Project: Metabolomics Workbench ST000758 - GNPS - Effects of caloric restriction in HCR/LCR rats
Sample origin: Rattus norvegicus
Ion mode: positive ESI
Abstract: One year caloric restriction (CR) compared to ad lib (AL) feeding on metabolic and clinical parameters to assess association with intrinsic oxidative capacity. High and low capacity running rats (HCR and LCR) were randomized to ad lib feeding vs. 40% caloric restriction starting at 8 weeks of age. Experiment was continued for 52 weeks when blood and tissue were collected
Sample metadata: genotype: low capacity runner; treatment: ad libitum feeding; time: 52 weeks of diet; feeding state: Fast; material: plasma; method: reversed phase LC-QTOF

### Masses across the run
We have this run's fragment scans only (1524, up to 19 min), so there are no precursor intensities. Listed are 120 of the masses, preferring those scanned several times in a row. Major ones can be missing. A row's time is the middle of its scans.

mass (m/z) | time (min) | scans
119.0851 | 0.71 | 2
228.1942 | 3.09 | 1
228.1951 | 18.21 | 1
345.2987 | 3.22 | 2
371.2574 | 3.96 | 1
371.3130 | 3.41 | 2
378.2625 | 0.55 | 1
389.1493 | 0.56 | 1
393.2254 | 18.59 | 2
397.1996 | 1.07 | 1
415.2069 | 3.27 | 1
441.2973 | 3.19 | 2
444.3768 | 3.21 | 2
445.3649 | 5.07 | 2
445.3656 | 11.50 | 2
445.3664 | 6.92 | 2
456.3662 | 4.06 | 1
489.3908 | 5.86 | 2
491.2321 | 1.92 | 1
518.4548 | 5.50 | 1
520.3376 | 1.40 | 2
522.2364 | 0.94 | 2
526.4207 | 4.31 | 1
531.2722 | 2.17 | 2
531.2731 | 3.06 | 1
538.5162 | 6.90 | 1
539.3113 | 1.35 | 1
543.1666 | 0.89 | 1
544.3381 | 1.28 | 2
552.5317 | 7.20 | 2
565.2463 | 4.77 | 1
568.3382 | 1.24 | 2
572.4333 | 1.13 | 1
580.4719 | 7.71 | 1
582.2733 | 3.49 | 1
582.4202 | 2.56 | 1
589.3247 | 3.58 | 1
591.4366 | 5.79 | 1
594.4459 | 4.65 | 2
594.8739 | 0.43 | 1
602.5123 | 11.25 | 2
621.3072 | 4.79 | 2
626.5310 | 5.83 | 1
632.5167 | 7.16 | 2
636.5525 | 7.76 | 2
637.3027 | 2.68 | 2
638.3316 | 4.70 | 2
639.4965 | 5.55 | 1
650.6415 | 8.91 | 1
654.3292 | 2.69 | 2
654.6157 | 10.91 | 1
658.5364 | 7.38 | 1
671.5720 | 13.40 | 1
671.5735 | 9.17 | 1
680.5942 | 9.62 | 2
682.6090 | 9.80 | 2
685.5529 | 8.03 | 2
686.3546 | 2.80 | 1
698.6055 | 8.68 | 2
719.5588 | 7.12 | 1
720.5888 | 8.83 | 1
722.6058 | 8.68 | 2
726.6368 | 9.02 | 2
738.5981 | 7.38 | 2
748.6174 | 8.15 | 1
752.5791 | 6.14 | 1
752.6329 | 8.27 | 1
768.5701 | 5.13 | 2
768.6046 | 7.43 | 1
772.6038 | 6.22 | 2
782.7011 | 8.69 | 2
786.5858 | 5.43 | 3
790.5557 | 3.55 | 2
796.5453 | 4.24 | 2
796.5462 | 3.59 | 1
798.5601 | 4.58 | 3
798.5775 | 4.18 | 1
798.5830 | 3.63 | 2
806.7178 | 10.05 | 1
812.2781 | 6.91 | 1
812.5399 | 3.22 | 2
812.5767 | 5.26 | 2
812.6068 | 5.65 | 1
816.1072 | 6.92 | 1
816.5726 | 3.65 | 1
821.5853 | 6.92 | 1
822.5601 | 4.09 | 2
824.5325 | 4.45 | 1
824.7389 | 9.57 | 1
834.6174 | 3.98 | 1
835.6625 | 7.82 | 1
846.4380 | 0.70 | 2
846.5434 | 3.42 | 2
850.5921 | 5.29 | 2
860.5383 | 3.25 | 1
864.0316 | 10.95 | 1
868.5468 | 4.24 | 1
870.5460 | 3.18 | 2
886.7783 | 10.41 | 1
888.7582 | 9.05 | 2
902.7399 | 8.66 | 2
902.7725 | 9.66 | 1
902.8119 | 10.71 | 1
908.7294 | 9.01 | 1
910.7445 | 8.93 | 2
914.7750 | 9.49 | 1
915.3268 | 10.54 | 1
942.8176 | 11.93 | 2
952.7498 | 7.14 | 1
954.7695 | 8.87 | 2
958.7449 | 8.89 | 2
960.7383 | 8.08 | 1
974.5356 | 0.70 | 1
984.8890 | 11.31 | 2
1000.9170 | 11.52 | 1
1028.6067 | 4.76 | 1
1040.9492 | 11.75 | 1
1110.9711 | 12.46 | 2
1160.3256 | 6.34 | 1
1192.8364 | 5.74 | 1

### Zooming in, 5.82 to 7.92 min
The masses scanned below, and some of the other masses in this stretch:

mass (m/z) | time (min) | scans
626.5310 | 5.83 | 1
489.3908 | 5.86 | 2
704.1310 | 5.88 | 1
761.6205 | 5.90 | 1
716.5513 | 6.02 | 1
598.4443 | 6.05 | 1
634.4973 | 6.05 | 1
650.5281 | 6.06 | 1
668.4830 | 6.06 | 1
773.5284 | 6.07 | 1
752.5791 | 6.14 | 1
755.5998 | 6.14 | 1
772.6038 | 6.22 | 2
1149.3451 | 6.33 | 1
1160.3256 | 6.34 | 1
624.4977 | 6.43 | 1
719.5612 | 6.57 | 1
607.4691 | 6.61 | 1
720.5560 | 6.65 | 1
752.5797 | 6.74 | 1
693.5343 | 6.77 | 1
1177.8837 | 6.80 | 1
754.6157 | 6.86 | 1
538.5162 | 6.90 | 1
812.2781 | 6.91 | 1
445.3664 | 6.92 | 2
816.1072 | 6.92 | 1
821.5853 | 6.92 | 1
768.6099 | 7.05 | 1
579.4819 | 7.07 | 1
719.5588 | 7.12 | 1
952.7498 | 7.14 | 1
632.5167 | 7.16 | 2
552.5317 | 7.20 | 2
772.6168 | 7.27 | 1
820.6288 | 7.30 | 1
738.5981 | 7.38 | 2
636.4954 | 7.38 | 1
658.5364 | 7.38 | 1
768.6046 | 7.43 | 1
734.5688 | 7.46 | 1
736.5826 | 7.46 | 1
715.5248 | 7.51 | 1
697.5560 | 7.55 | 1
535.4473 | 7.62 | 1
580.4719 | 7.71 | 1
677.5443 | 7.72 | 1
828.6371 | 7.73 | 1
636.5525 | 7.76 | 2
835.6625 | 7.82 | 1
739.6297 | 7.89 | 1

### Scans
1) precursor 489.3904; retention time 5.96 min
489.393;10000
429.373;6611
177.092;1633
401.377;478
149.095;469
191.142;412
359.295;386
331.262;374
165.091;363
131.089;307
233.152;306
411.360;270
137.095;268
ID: Ion formula C31H53O4+; adduct and structure open.
Peak assignments: 137.095 = C9H13O+ | 149.095 = C10H13O+ | 165.091 = C10H13O2+ | 177.092 = C11H13O2+ | 233.152 = C15H21O2+ | 331.262 = C22H35O2+ | 359.295 = C24H39O2+ | 401.377 = C28H49O+ (loss of C3H4O3) | 411.360 = C29H47O+ (loss of C2H6O3) | 429.373 = C29H49O2+ (loss of C2H4O2) | 489.393 = C31H53O4+ precursor

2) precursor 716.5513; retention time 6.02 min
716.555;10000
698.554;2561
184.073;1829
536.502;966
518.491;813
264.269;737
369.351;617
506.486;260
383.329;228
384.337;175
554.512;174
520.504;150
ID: ether phosphatidylcholine; PC O-32:2; C40H78NO7P; [M+H]+.
Peak assignments: 184.073 = C5H15NO4P+ | 264.269 = C18H34N+ | 369.351 = C27H45+ | 383.329 = C27H43O+ | 518.491 = C34H64NO2+ | 536.502 = C34H66NO3+ | 554.512 = C34H68NO4+ | 698.554 = C40H77NO6P+ (loss of H2O) | 716.555 = C40H79NO7P+ precursor

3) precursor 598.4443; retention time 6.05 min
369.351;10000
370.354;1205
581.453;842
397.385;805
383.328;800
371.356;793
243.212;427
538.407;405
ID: Ion formula C37H60NO5+; adduct and structure open.
Peak assignments: 243.212 = C18H27+ | 369.351 = C27H45+ | 383.328 = C27H43O+ | 397.385 = C29H49+

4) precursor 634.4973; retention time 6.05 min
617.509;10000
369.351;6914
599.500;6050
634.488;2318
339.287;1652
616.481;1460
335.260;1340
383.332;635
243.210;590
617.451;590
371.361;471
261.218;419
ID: Tentative composition C38H68NO6+. A better scan would help confirm this.

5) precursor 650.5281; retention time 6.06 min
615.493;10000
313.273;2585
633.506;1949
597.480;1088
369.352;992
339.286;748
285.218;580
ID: Neutral losses: NH3 to 633.506, H2O + NH3 to 615.493.

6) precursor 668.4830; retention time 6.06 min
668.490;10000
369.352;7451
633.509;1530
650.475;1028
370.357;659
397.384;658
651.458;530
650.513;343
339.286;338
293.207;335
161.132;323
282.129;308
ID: Neutral losses: H2O to 650.475. Tentative formulas, best first: C36H66N3O8+, score 0.42.

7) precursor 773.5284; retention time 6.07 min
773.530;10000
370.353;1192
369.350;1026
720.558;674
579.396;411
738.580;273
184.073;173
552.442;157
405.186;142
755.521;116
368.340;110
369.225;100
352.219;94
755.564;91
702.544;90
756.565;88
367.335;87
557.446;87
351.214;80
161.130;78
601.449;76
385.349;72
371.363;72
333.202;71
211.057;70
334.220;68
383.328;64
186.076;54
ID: Tentative composition C40H79NaO10P+. This ion alone may not settle the call.

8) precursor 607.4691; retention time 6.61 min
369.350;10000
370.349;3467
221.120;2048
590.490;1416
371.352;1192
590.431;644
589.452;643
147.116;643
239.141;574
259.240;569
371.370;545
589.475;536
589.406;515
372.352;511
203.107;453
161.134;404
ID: Tentative composition C40H63O4+.
Peak assignments: 203.107 = C13H15O2+ | 239.141 = C17H19O+ | 369.350 = C27H45+ | 371.370 = C27H47+

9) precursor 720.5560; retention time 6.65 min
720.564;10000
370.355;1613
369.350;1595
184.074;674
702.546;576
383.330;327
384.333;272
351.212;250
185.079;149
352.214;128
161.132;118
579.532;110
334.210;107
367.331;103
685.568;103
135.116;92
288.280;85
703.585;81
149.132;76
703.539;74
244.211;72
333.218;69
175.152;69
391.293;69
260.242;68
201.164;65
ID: Neutral losses: H2O to 702.546. Fragments with one fitting formula: 161.132 C12H17+.

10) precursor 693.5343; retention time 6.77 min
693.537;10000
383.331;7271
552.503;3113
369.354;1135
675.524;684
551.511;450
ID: Tentative formulas, best first: C38H74N2NaO7+, score 0.21.

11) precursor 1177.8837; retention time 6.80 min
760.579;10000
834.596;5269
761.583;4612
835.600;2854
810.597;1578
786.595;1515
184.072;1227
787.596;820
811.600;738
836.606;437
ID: Tentative composition C76H118N2NaO6+. This ion alone may not settle the call.
Peak assignments: 786.595 = C56H77NNa+ | 810.597 = C51H81NNaO5+ | 834.596 = C53H81NNaO5+

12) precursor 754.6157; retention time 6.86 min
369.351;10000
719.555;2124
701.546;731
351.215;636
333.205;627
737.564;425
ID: Tentative formulas, best first: C44H84NO8+, score 0.34.

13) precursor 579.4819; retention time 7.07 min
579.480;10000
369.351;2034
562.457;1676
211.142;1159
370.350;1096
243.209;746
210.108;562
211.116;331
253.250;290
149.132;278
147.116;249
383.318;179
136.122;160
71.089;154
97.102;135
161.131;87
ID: Neutral losses: NH3 to 562.457. Fragments with one fitting formula: 97.102 C7H13+.

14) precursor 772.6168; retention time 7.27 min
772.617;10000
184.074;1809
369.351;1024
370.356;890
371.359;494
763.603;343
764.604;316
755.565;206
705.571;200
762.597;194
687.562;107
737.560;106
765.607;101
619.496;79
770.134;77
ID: Lipid: PC O-36:2 (C44H86NO7P, [M+H]+).
Peak assignments: 369.351 = C27H45+ | 772.617 = C44H87NO7P+ precursor

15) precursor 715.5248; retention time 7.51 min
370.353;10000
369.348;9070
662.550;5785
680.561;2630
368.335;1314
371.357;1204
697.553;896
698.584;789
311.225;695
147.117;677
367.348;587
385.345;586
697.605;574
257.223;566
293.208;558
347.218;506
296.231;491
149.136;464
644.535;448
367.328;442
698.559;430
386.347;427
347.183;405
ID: Tentative composition C45H72NaO5+. This ion alone may not settle the call.

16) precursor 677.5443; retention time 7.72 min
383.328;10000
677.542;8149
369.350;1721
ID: Tentative formulas, best first: C40H73N2O6+, score 0.11.

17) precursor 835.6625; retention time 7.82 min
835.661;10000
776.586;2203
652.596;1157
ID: Ion formula C47H93N2NaO6P+; adduct and structure open. A better scan would help confirm this.

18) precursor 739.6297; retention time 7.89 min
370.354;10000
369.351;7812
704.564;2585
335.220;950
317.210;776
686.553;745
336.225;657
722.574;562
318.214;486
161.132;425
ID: Tentative composition C47H83N2O4+. This ion alone may not settle the call.
Peak assignments: 161.132 = C12H17+ | 317.210 = C20H29O3+ | 335.220 = C20H31O4+ | 369.351 = C27H45+

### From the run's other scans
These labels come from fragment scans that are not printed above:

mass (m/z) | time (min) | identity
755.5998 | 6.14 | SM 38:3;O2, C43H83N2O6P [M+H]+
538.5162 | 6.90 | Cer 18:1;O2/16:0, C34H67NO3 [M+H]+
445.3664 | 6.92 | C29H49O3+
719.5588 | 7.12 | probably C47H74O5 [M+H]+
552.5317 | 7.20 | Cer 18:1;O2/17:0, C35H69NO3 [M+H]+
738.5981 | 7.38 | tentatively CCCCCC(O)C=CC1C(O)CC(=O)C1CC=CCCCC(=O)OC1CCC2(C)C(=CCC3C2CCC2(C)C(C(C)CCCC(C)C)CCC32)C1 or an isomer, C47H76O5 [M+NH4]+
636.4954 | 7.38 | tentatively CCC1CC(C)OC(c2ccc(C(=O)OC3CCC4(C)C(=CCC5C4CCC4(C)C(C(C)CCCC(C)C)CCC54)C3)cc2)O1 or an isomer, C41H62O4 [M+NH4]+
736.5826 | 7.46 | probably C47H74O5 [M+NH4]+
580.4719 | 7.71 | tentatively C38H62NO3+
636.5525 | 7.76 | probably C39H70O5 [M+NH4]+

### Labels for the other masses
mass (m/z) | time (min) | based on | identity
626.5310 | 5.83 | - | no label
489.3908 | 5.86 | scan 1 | C31H53O4+
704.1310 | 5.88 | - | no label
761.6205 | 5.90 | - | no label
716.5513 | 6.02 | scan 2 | PC O-32:2, C40H78NO7P [M+H]+
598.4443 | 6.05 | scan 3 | C37H60NO5+
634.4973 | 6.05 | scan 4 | tentatively C38H68NO6+
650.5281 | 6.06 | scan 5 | no label
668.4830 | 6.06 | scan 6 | no label
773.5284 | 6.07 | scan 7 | tentatively C40H79NaO10P+
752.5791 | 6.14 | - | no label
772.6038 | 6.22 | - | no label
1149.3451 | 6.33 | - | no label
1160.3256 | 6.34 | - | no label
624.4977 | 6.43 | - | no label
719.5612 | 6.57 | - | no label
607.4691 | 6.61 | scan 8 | tentatively C40H63O4+
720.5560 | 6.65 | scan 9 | no label
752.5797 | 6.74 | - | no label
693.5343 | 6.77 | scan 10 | no label
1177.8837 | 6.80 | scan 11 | tentatively C76H118N2NaO6+
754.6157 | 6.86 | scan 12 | no label
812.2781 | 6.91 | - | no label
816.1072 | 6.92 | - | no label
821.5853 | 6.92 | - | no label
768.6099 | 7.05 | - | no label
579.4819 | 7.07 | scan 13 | no label
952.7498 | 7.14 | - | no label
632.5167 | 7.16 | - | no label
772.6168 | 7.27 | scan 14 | PC O-36:2, C44H86NO7P [M+H]+
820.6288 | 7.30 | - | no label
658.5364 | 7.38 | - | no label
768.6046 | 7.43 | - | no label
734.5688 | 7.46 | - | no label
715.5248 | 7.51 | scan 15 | tentatively C45H72NaO5+
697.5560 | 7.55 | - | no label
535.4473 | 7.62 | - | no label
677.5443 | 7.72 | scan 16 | no label
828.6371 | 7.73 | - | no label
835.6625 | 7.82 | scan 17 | probably C47H93N2NaO6P+
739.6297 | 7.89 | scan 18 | tentatively C47H83N2O4+